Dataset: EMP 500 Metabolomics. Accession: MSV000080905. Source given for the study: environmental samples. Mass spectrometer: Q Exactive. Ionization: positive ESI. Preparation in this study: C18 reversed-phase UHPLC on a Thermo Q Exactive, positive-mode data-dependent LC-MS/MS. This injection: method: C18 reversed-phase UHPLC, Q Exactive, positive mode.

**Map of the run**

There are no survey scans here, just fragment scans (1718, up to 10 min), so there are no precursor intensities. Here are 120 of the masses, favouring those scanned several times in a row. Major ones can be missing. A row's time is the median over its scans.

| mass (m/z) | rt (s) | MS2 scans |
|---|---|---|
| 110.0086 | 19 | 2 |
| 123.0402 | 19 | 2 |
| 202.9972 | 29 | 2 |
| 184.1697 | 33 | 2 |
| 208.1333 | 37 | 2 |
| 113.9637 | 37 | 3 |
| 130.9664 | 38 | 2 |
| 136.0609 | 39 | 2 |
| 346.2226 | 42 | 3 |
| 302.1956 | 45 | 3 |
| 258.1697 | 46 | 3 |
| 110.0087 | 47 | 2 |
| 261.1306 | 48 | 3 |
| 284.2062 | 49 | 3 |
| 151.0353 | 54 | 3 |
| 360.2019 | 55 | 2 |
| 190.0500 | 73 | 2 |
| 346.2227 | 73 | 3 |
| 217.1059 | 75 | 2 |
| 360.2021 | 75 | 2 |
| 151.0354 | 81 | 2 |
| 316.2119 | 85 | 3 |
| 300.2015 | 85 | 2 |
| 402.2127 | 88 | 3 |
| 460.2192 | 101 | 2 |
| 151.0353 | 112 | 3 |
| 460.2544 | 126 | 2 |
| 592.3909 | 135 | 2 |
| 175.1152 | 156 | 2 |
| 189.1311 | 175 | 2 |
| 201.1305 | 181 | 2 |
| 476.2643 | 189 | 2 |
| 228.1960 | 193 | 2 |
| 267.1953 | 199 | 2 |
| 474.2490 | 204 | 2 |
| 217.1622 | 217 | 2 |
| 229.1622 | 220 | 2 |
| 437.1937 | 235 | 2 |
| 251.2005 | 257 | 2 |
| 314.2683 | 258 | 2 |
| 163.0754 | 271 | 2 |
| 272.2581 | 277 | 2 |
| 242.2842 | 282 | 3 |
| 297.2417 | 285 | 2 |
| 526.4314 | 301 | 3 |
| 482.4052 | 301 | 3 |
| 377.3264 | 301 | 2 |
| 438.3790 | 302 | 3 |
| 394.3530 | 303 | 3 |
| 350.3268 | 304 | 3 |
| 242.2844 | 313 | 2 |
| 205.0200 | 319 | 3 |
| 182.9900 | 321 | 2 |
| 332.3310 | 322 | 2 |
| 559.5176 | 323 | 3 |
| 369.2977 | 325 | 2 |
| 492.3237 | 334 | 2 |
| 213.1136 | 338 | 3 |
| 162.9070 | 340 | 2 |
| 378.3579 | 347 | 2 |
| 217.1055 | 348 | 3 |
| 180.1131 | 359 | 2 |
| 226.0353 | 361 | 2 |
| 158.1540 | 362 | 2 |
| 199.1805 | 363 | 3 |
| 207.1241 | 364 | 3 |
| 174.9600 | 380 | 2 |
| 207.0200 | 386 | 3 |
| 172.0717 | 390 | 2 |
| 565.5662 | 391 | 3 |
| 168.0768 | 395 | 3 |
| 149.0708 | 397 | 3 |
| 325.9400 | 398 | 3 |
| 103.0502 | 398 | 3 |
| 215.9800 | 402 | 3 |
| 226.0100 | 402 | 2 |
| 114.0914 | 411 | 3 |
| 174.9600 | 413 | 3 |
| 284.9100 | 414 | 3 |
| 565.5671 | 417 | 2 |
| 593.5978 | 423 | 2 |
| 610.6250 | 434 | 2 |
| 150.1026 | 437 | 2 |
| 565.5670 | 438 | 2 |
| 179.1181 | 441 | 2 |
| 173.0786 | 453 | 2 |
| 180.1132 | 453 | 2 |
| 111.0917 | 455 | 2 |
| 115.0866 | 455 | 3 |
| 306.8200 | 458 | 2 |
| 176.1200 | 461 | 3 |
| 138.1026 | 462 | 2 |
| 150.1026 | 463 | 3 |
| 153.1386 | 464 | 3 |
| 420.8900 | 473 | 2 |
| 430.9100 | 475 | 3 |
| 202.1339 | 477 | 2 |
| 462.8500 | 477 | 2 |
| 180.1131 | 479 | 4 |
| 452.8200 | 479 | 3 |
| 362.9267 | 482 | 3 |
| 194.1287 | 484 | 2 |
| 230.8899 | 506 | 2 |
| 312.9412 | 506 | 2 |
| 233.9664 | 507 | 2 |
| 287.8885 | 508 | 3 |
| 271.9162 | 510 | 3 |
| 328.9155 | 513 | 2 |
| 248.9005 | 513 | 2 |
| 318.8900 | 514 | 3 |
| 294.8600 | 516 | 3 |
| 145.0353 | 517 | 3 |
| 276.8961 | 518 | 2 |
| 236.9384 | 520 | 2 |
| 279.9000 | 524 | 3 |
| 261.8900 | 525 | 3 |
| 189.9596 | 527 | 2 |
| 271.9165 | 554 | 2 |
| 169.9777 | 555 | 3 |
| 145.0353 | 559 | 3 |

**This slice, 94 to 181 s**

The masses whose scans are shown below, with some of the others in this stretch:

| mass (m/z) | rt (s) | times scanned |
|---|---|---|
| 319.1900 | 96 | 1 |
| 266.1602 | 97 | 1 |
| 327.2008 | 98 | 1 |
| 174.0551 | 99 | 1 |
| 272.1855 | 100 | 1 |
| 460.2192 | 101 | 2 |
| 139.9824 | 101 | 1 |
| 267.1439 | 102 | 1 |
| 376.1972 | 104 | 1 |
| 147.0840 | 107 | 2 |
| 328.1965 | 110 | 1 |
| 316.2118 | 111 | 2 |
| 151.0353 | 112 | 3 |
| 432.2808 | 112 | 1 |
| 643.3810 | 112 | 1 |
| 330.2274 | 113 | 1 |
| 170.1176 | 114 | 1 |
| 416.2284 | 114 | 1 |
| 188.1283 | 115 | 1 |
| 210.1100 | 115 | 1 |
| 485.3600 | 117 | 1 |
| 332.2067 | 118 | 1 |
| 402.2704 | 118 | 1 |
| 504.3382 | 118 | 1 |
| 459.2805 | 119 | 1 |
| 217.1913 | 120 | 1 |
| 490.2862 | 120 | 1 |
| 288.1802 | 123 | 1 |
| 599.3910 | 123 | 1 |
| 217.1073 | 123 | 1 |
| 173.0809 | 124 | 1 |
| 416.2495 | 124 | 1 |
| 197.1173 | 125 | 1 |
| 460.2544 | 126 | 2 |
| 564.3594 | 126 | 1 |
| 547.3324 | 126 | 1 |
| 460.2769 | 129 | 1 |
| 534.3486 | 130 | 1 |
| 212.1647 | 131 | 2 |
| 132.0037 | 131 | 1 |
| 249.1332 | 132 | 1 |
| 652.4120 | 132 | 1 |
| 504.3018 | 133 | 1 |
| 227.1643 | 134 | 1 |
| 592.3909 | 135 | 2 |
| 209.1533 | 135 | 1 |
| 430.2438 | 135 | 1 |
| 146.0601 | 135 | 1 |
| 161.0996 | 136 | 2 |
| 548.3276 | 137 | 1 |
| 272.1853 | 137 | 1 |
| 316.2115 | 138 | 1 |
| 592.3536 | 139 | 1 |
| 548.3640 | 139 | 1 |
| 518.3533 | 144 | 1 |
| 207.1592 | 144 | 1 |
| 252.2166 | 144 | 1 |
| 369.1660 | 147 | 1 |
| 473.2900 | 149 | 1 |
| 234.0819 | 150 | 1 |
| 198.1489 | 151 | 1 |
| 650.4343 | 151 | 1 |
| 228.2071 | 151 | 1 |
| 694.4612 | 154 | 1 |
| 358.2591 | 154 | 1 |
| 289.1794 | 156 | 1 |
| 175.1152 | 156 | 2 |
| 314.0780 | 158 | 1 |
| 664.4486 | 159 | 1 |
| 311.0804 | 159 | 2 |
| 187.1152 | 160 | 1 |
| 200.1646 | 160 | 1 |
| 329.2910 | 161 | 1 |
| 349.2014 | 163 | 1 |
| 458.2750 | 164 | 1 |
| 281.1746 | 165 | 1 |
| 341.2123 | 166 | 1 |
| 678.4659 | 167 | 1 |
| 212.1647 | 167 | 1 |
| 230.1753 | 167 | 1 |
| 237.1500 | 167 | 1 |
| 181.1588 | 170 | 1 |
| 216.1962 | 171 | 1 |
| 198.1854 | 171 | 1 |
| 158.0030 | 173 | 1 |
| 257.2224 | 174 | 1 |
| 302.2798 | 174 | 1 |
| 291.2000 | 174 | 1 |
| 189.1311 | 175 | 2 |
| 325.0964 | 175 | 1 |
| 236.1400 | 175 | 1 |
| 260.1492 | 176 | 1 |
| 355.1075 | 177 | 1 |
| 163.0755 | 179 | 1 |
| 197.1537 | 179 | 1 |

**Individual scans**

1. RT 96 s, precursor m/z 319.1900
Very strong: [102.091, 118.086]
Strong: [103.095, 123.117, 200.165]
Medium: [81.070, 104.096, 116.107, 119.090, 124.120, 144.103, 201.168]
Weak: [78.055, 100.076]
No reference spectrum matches. Formula: undetermined. By mass alone: 144.103 C7H14NO2+, 123.117 C9H15+, 118.086 C5H12NO2+, 81.070 C6H9+.

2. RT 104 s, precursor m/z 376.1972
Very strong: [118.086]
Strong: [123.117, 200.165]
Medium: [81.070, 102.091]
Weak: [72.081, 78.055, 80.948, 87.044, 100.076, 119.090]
Likely formula C17H29NO8 ([M+H]+, ion C17H30NO8+). (p = 0.92).
Assigned peaks: 72.081 C4H10N+; 81.070 C6H9+; 102.091 C5H12NO+; 118.086 C5H12NO2+; 123.117 C9H15+; 200.165 C11H22NO2+

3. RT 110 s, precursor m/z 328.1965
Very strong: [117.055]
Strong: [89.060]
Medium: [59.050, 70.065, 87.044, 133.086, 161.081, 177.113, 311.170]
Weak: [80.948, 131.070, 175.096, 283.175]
Likely formula C13H26O8 ([M+NH4]+, ion C13H30NO8+). (p = 0.99).
Ranked candidates for C13H26O8 [M+NH4]+: O=COCCOCCOCCOCCOCCOCCO 0.45; COC(=O)COCCOCCOCCOCCOCCO 0.11; other 0.44
Assigned peaks: 59.050 C3H7O+; 87.044 C4H7O2+; 89.060 C4H9O2+; 117.055 C5H9O3+; 133.086 C6H13O3+; 161.081 C7H13O4+; 177.113 C8H17O4+; 283.175 C12H27O7+ (CH3NO lost); 311.170 C13H27O8+ (NH3 lost)

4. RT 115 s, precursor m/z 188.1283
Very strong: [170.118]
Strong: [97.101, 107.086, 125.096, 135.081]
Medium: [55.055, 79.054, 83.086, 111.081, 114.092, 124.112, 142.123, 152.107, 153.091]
Tentatively 9-amino-9-oxononanoic acid, NC(=O)CCCCCCCC(=O)O (C9H17NO3, [M+H]+). (p = 0.53). Likely class: Fatty Acyls.
Ranked candidates for C9H17NO3 [M+H]+: 9-amino-9-oxononanoic acid, NC(=O)CCCCCCCC(=O)O 0.53; 8-amino-7-oxononanoic acid, CC(N)C(=O)CCCCCC(=O)O 0.07; 8-amino-2-methyl-8-oxooctanoic acid, CC(CCCCCC(N)=O)C(=O)O 0.05; other 0.35
Assigned peaks: 55.055 C4H7+; 79.054 C6H7+; 83.086 C6H11+; 97.101 C7H13+ (C2H5NO3 lost); 107.086 C8H11+; 111.081 C7H11O+ (C2H7NO2 lost); 114.092 C6H12NO+ (C3H6O2 lost); 124.112 C8H14N+ (CH2O2 + H2O lost); 125.096 C8H13O+ (CH5NO2 lost); 135.081 C9H11O+ (2 H2O + NH3 lost); 142.123 C8H16NO+ (CH2O2 lost); 152.107 C9H14NO+ (2 H2O lost); 153.091 C9H13O2+ (H2O + NH3 lost); 170.118 C9H16NO2+ (H2O lost)

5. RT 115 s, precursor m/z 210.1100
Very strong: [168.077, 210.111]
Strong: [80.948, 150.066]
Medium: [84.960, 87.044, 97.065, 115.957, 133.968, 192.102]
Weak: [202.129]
Comes out with scan 4, and the two masses fit one molecule, C9H17NO3, as [M+H]+ there and [M+Na]+ here. The ion is then C9H17NNaO3+.
Assigned peaks: 87.044 C4H7O2+; 97.065 C6H9O+; 210.111 precursor

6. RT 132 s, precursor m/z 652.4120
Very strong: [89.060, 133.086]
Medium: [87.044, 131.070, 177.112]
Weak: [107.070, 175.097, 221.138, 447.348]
C28H58O15, [M+NH4]+: HO-PEG14-OH or an isomer (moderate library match). OCCOCCOCCOCCOCCOCCOCCOCCOCCOCCOCCOCCOCCOCCO.
Assigned peaks: 87.044 C4H7O2+; 89.060 C4H9O2+; 131.070 C6H11O3+; 133.086 C6H13O3+; 175.097 C8H15O4+; 177.112 C8H17O4+; 221.138 C10H21O5+

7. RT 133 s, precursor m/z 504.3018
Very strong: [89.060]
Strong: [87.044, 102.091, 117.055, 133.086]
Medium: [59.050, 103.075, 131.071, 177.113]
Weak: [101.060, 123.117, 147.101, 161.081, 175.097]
Composition C21H46NO12+; not identified further. (p = 0.99). Likely class: Carboxylic acids and derivatives.
Assigned peaks: 59.050 C3H7O+; 87.044 C4H7O2+; 89.060 C4H9O2+; 103.075 C5H11O2+; 117.055 C5H9O3+; 131.071 C6H11O3+; 133.086 C6H13O3+; 147.101 C7H15O3+; 161.081 C7H13O4+; 175.097 C8H15O4+; 177.113 C8H17O4+

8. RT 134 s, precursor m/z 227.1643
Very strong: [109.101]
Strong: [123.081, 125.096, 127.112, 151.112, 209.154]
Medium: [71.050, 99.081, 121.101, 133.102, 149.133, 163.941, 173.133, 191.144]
Likely formula C13H22O3 ([M+H]+, ion C13H23O3+). (p = 0.87).
Ranked candidates for C13H22O3 [M+H]+: 6,6-dimethyl-2,5,10-undecanetrione, CC(=O)CCCC(C)(C)C(=O)CCC(C)=O 0.15; other 0.85
Assigned peaks: 71.050 C4H7O+; 99.081 C6H11O+; 109.101 C8H13+; 121.101 C9H13+; 123.081 C8H11O+; 125.096 C8H13O+; 127.112 C8H15O+; 133.102 C10H13+; 149.133 C11H17+ (C2H6O3 lost); 151.112 C10H15O+ (C3H8O2 lost); 173.133 C13H17+ (3 H2O lost); 191.144 C13H19O+ (2 H2O lost); 209.154 C13H21O2+ (H2O lost)

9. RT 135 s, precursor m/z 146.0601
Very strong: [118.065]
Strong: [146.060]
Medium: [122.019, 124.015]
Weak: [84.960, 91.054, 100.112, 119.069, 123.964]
Composition C9H8NO+; not identified further. (p = 1.00). Likely class: Indoles and derivatives.
Assigned peaks: 91.054 C7H7+ (C2HNO lost); 118.065 C8H8N+ (CO lost); 146.060 precursor

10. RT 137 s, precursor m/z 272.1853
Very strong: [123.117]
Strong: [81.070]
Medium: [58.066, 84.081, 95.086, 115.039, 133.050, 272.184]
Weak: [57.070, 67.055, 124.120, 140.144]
Composition C14H26NO4+; not identified further. (p = 1.00).
Assigned peaks: 57.070 C4H9+; 58.066 C3H8N+; 67.055 C5H7+; 81.070 C6H9+; 84.081 C5H10N+; 95.086 C7H11+; 115.039 C5H7O3+; 123.117 C9H15+; 133.050 C5H9O4+; 272.184 precursor

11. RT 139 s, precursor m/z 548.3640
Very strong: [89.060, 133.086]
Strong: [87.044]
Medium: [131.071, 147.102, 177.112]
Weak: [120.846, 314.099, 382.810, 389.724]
Likely formula C24H50O12 ([M+NH4]+, ion C24H54NO12+). (p = 0.93). Likely class: Organooxygen compounds.
Ranked candidates for C24H50O12 [M+NH4]+: CCOCCOCCOCCOCCOCCOCCOCCOCCOCCOCCOCCO (in silico) 0.13; other 0.87
Assigned peaks: 87.044 C4H7O2+; 89.060 C4H9O2+; 131.071 C6H11O3+; 133.086 C6H13O3+; 147.102 C7H15O3+; 177.112 C8H17O4+

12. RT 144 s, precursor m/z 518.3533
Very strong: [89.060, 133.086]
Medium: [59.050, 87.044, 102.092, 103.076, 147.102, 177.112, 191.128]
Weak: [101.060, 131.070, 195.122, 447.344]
Likely formula C23H48O11 ([M+NH4]+, ion C23H52NO11+). (p = 0.97).
Assigned peaks: 59.050 C3H7O+; 87.044 C4H7O2+; 89.060 C4H9O2+; 103.076 C5H11O2+; 133.086 C6H13O3+; 147.102 C7H15O3+; 177.112 C8H17O4+; 191.128 C9H19O4+

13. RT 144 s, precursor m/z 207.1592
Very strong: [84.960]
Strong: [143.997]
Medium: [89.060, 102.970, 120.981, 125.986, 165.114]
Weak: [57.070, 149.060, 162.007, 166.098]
Composition C10H23O4+; not identified further. A better scan would help confirm this. Much of the strong signal is not assigned to this ion.

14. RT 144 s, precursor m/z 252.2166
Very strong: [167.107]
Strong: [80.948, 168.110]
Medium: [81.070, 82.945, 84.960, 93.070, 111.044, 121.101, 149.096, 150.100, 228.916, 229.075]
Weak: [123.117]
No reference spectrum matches. Formula: undetermined.

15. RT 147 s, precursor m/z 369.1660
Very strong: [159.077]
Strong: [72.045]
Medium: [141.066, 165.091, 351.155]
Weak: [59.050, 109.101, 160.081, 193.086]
Likely formula C17H24N2O7 ([M+H]+, ion C17H25N2O7+). (p = 0.81).
Assigned peaks: 72.045 C3H6NO+; 141.066 C6H9N2O2+; 159.077 C6H11N2O3+; 165.091 C10H13O2+; 193.086 C11H13O3+; 351.155 C17H23N2O6+ (H2O lost)

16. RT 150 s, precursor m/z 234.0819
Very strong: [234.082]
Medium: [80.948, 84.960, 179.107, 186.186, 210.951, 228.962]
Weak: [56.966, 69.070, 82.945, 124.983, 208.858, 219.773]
Ion formula probably C11H14NaO4+. The selected precursor is its M+1 isotope peak.

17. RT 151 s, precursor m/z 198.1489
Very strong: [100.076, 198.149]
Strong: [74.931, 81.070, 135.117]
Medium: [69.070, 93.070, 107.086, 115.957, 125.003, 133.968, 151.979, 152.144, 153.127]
Composition C11H20NO2+; not identified further. (p = 0.95).
Assigned peaks: 69.070 C5H9+; 81.070 C6H9+; 93.070 C7H9+; 100.076 C5H10NO+ (C6H10O lost); 107.086 C8H11+ (C3H9NO2 lost); 135.117 C10H15+ (CH5NO2 lost); 152.144 C10H18N+ (CH2O2 lost); 153.127 C10H17O+ (CH3NO lost); 198.149 precursor

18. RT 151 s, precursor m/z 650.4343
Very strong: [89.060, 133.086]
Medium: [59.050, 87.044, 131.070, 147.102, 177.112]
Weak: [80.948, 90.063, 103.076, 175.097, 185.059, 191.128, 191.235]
Likely formula C29H60O14 ([M+NH4]+, ion C29H64NO14+). (p = 0.92). Likely class: Organooxygen compounds.
Assigned peaks: 59.050 C3H7O+; 87.044 C4H7O2+; 89.060 C4H9O2+; 103.076 C5H11O2+; 131.070 C6H11O3+; 133.086 C6H13O3+; 147.102 C7H15O3+; 177.112 C8H17O4+

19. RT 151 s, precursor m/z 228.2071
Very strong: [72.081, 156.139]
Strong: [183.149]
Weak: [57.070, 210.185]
Composition C12H26N3O+; not identified further. (p = 0.92).
Assigned peaks: 72.081 C4H10N+; 156.139 C9H18NO+ (C3H8N2 lost); 183.149 C10H19N2O+ (C2H7N lost)

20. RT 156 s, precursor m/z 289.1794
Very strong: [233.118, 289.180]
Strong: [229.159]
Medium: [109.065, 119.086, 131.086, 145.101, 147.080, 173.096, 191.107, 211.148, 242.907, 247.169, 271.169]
Composition C18H25O3+; not identified further. (p = 0.99).
Assigned peaks: 109.065 C7H9O+; 119.086 C9H11+; 131.086 C10H11+; 145.101 C11H13+; 147.080 C10H11O+; 173.096 C12H13O+; 191.107 C12H15O2+ (C6H10O lost); 211.148 C16H19+ (C2H6O3 lost); 229.159 C16H21O+ (C2H4O2 lost); 233.118 C14H17O3+ (C4H8 lost); 247.169 C16H23O2+ (C2H2O lost); 271.169 C18H23O2+ (H2O lost); 289.180 precursor

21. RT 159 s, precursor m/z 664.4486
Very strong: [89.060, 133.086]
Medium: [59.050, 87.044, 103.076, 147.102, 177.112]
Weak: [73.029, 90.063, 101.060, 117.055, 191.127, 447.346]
Likely formula C30H62O14 ([M+NH4]+, ion C30H66NO14+). (p = 0.97). Likely class: Organooxygen compounds.
Assigned peaks: 59.050 C3H7O+; 87.044 C4H7O2+; 89.060 C4H9O2+; 103.076 C5H11O2+; 133.086 C6H13O3+; 147.102 C7H15O3+; 177.112 C8H17O4+

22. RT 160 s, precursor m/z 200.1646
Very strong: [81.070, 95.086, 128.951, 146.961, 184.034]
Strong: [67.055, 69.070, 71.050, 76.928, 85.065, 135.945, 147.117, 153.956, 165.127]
Composition C11H22NO2+; not identified further. (p = 0.96).
Assigned peaks: 67.055 C5H7+; 69.070 C5H9+; 71.050 C4H7O+; 81.070 C6H9+; 85.065 C5H9O+; 95.086 C7H11+; 147.117 C11H15+ (2 H2O + NH3 lost); 165.127 C11H17O+ (H2O + NH3 lost)

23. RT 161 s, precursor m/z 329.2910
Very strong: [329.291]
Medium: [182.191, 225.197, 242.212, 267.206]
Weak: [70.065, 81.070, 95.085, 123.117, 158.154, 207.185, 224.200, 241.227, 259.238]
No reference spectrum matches. Candidate ion formulas, none certain: C17H37N4O2+ 0.11. By mass alone: 158.154 C9H20NO+, 123.117 C9H15+, 95.085 C7H11+, 81.070 C6H9+, 70.065 C4H8N+.

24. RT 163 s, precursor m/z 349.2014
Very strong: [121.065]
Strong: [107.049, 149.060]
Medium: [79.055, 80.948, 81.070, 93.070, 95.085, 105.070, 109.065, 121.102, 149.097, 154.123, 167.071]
Composition C20H29O5+; not identified further. (p = 0.99).
Assigned peaks: 79.055 C6H7+; 81.070 C6H9+; 93.070 C7H9+; 95.085 C7H11+; 105.070 C8H9+; 107.049 C7H7O+; 109.065 C7H9O+; 121.065 C8H9O+; 121.102 C9H13+; 149.060 C9H9O2+; 149.097 C10H13O+; 167.071 C9H11O3+

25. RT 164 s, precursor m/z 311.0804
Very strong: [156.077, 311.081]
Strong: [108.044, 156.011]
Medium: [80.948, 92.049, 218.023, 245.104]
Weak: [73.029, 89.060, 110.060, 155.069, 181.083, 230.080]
Level 2: Sulfadimethoxine | C12H14N4O4S | [M+H]+ | n1c(OC)cc(NS(=O)(=O)c2ccc(N)cc2)nc1OC. Belongs to Benzenoids > Benzene and substituted derivatives.
Assigned peaks: 92.049 C6H6N+; 108.044 C6H6NO+; 110.060 C6H8NO+; 156.011 C6H6NO2S+; 156.077 C6H10N3O2+; 218.023 C6H8N3O4S+ (C6H7N lost); 245.104 C12H13N4O2+ (H2O2S lost); 311.081 precursor

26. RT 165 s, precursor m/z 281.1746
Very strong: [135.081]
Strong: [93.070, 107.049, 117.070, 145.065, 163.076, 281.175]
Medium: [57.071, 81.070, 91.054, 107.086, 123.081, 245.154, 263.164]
Composition C16H25O4+; not identified further. (p = 1.00).
Assigned peaks: 57.071 C4H9+; 81.070 C6H9+; 91.054 C7H7+; 93.070 C7H9+; 107.049 C7H7O+; 107.086 C8H11+; 117.070 C9H9+; 123.081 C8H11O+; 135.081 C9H11O+; 145.065 C10H9O+; 163.076 C10H11O2+; 245.154 C16H21O2+ (2 H2O lost); 263.164 C16H23O3+ (H2O lost); 281.175 precursor

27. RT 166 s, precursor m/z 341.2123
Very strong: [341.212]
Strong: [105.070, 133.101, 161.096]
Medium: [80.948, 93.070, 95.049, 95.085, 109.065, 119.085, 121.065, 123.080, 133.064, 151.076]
Composition C22H29O3+; not identified further. (p = 1.00).
Assigned peaks: 93.070 C7H9+; 95.049 C6H7O+; 95.085 C7H11+; 105.070 C8H9+; 109.065 C7H9O+; 119.085 C9H11+; 121.065 C8H9O+; 123.080 C8H11O+; 133.064 C9H9O+; 133.101 C10H13+; 151.076 C9H11O2+; 161.096 C11H13O+; 341.212 precursor

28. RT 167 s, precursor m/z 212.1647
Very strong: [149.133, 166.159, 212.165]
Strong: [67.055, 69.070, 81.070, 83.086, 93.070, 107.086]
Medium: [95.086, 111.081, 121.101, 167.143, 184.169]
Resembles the [M+H-H2O]+ spectrum of Dodecanedioic acid (O=C(O)CCCCCCCCCCC(=O)O, m/z 213.1485); the precursor differs by +HN -O. That gives C12H22NO2+. The scaffold is a hypothesis.
Assigned peaks: 67.055 C5H7+; 69.070 C5H9+; 81.070 C6H9+; 83.086 C6H11+; 93.070 C7H9+; 95.086 C7H11+; 107.086 C8H11+; 111.081 C7H11O+; 121.101 C9H13+ (C3H9NO2 lost); 149.133 C11H17+ (CH5NO2 lost); 166.159 C11H20N+ (CH2O2 lost); 167.143 C11H19O+ (CH3NO lost); 212.165 precursor

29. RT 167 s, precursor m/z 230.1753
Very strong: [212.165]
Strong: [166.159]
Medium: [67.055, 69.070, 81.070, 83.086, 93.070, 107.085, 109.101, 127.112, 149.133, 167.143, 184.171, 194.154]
Composition C12H24NO3+; not identified further. (p = 1.00).
Assigned peaks: 67.055 C5H7+; 69.070 C5H9+; 81.070 C6H9+; 83.086 C6H11+; 93.070 C7H9+; 107.085 C8H11+; 109.101 C8H13+; 127.112 C8H15O+; 149.133 C11H17+; 166.159 C11H20N+ (CH2O2 + H2O lost); 167.143 C11H19O+ (CH5NO2 lost); 184.171 C11H22NO+ (CH2O2 lost); 194.154 C12H20NO+ (2 H2O lost); 212.165 C12H22NO2+ (H2O lost)

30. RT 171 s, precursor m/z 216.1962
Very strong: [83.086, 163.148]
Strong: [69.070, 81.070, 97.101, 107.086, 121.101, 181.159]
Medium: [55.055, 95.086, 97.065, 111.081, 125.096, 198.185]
Composition C12H26NO2+; not identified further. (p = 1.00).
Assigned peaks: 55.055 C4H7+; 69.070 C5H9+; 81.070 C6H9+; 83.086 C6H11+; 95.086 C7H11+; 97.065 C6H9O+; 97.101 C7H13+; 107.086 C8H11+; 111.081 C7H11O+; 121.101 C9H13+; 163.148 C12H19+ (2 H2O + NH3 lost); 181.159 C12H21O+ (H2O + NH3 lost); 198.185 C12H24NO+ (H2O lost)

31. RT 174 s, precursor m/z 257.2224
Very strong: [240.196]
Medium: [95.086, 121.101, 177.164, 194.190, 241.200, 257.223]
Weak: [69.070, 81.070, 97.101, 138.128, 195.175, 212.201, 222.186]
Composition C14H29N2O2+; not identified further. (p = 0.99). Likely class: Fatty Acyls.
Assigned peaks: 81.070 C6H9+; 95.086 C7H11+; 121.101 C9H13+; 138.128 C9H16N+; 177.164 C13H21+; 194.190 C13H24N+ (CH5NO2 lost); 195.175 C13H23O+ (CH6N2O lost); 240.196 C14H26NO2+ (NH3 lost); 257.223 precursor

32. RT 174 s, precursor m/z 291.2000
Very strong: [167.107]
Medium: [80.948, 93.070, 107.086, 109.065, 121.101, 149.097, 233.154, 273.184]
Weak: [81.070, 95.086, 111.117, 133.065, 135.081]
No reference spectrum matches. Formula: undetermined.

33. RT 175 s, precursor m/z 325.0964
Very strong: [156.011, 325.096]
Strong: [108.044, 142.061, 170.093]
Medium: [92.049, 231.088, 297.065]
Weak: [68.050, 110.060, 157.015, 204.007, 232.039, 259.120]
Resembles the [M+H]+ spectrum of sulfacytine (CCn1ccc(NS(=O)(=O)c2ccc(N)cc2)nc1=O, m/z 295.0859); the precursor differs by +CH2O. So [M+H]+ of C13H16N4O4S. Treat the relationship as a lead only.
Assigned peaks: 68.050 C4H6N+; 92.049 C6H6N+; 108.044 C6H6NO+; 110.060 C6H8NO+; 142.061 C5H8N3O2+; 156.011 C6H6NO2S+; 170.093 C7H12N3O2+; 325.096 precursor

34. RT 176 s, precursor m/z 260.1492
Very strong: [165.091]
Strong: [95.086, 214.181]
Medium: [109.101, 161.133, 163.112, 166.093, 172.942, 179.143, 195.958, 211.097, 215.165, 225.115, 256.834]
Composition C12H22NO5+; not identified further. (p = 0.97).
Ranked candidates for C12H18O5 [M+NH4]+: COC(=O)C1C(=O)OC(C)(C)C1CCC(C)=O 0.12; methyl 2-hydroxy-2-(2-oxo-5-pentyloxolan-3-ylidene)acetate, CCCCCC1CC(=C(O)C(=O)OC)C(=O)O1 0.06; other 0.82
Assigned peaks: 95.086 C7H11+; 109.101 C8H13+; 163.112 C11H15O+; 165.091 C10H13O2+; 211.097 C11H15O4+

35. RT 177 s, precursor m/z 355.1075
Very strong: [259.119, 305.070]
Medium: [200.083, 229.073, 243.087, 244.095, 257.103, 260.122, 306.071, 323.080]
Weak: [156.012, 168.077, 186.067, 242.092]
Likely formula C14H18N4O5S ([M+H]+, ion C14H19N4O5S+). (p = 0.97).
Assigned peaks: 156.012 C6H6NO2S+; 200.083 C11H10N3O+; 229.073 C11H9N4O2+; 242.092 C13H12N3O2+; 243.087 C12H11N4O2+; 244.095 C12H12N4O2+•; 257.103 C13H13N4O2+; 259.119 C13H15N4O2+ (CH4O3S lost); 305.070 C13H13N4O3S+; 323.080 C13H15N4O4S+ (CH4O lost)

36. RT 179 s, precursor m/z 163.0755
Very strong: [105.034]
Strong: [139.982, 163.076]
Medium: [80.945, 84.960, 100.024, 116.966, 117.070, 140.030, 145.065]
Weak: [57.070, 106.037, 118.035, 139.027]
Composition C10H11O2+; not identified further. (p = 1.00).
Ranked candidates for C10H10O2 [M+H]+: Allyl benzoate, C=CCOC(=O)c1ccccc1 0.48; Benzoylacetone, CC(=O)CC(=O)c1ccccc1 0.17; other 0.35
Assigned peaks: 105.034 C7H5O+ (C3H6O lost); 117.070 C9H9+ (CH2O2 lost); 145.065 C10H9O+ (H2O lost); 163.076 precursor

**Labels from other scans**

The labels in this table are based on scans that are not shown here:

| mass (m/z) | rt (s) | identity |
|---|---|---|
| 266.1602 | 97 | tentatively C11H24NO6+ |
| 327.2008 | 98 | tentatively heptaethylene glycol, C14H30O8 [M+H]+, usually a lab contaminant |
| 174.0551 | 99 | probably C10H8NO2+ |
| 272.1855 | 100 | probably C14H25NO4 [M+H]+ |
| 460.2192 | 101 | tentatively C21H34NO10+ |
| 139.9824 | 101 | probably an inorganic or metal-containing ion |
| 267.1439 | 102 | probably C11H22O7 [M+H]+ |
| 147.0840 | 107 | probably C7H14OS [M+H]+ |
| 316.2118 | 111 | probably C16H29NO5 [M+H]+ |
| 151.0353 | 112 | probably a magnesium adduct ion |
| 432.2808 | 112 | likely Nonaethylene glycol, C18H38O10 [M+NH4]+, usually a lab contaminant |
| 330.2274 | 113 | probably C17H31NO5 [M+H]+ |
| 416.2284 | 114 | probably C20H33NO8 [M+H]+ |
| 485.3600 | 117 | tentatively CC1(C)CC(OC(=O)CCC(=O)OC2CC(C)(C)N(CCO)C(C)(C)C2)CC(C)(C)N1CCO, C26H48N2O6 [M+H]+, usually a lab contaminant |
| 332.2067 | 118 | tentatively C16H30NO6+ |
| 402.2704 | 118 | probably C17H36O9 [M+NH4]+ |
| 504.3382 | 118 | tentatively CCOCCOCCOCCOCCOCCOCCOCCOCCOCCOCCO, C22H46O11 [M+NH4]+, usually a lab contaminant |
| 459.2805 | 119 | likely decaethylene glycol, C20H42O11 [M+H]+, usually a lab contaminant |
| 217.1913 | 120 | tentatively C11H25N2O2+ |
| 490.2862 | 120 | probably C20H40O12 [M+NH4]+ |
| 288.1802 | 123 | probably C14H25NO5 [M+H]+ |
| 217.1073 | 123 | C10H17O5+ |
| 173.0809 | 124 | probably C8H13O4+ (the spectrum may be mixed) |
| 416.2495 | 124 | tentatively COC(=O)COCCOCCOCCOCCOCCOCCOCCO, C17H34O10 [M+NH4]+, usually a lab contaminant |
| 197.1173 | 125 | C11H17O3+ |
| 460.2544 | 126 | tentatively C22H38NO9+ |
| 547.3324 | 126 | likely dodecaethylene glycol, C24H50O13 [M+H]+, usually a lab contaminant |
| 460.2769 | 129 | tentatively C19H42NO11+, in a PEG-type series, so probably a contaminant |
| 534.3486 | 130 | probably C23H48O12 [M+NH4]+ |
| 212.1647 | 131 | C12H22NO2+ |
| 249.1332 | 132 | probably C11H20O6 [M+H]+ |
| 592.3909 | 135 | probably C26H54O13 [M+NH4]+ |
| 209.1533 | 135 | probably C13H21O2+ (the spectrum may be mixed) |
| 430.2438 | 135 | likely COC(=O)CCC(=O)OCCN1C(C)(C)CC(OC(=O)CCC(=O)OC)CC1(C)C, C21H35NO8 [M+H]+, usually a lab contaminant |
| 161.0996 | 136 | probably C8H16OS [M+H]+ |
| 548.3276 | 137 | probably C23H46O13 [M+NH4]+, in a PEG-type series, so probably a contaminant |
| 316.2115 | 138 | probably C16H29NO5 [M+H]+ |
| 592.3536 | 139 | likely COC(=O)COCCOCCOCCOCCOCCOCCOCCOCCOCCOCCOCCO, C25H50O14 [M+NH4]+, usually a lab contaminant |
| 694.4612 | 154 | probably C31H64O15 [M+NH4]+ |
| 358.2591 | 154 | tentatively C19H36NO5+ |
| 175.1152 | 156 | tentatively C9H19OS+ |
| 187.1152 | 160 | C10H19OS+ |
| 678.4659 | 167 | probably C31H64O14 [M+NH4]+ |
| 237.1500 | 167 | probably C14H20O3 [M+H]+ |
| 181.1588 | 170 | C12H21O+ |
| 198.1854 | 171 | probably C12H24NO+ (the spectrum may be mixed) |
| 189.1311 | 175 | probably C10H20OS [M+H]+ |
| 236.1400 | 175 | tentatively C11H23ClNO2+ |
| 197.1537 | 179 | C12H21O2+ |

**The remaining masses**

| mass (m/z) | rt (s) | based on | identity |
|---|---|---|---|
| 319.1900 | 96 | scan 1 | unknown |
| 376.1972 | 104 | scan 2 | probably C17H29NO8 [M+H]+ |
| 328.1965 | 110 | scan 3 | probably C13H26O8 [M+NH4]+, in a PEG-type series, so probably a contaminant |
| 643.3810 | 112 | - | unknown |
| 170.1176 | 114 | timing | probably [M+H-H2O]+ of the molecule that gives 188.1283 (tentatively 9-amino-9-oxononanoic acid) |
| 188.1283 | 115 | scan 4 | tentatively 9-amino-9-oxononanoic acid, C9H17NO3 [M+H]+ |
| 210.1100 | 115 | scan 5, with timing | probably [M+Na]+ of the molecule that gives 188.1283 (tentatively 9-amino-9-oxononanoic acid) |
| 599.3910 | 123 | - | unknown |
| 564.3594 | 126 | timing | probably [M+NH4]+ of the molecule that gives 547.3324 (likely dodecaethylene glycol), usually a lab contaminant |
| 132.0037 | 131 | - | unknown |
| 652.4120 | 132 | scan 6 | tentatively HO-PEG14-OH or an isomer, C28H58O15 [M+NH4]+, usually a lab contaminant |
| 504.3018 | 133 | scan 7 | C21H46NO12+, in a PEG-type series, so probably a contaminant |
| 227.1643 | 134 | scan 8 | probably C13H22O3 [M+H]+ |
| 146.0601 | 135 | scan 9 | C9H8NO+ |
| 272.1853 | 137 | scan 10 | C14H26NO4+ |
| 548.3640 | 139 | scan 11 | probably C24H50O12 [M+NH4]+ |
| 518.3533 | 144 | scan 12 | probably C23H48O11 [M+NH4]+ |
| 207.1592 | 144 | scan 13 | probably C10H23O4+ (the spectrum may be mixed) |
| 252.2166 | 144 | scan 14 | unknown |
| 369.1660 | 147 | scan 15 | probably C17H24N2O7 [M+H]+ |
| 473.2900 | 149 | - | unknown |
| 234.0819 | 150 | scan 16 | perhaps an isotope peak of C11H14NaO4+ |
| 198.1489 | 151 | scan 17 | C11H20NO2+ |
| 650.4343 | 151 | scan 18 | probably C29H60O14 [M+NH4]+ |
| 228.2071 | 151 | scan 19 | C12H26N3O+ |
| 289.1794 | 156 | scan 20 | C18H25O3+ |
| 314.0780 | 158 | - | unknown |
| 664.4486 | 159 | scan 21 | probably C30H62O14 [M+NH4]+ |
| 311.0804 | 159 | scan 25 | putatively Sulfadimethoxine, C12H14N4O4S [M+H]+, often an added standard |
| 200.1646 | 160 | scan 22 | C11H22NO2+ |
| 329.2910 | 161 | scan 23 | unknown |
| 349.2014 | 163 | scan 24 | C20H29O5+ |
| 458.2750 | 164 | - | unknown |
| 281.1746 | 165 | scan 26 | C16H25O4+ |
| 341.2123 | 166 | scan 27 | C22H29O3+ |
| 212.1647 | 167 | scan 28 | C12H22NO2+ |
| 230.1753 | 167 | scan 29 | C12H24NO3+ |
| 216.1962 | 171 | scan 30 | C12H26NO2+ |
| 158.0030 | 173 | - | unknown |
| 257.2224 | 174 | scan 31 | C14H29N2O2+ |
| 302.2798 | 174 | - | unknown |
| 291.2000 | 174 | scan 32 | unknown |
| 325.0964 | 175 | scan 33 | probably C13H16N4O4S [M+H]+ |
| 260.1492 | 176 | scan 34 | C12H22NO5+ |
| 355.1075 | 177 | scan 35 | probably C14H18N4O5S [M+H]+ |
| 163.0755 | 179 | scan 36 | C10H11O2+ |

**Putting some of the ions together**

- At 115 s, 3 masses probably come from one molecule, tentatively 9-amino-9-oxononanoic acid (C9H17NO3): 188.1283 [M+H]+, 210.1100 [M+Na]+ and 170.1176 [M+H-H2O]+.
- At 126 s, 2 masses probably come from one molecule, likely dodecaethylene glycol (C24H50O13), usually a lab contaminant: 547.3324 [M+H]+ and 564.3594 [M+NH4]+.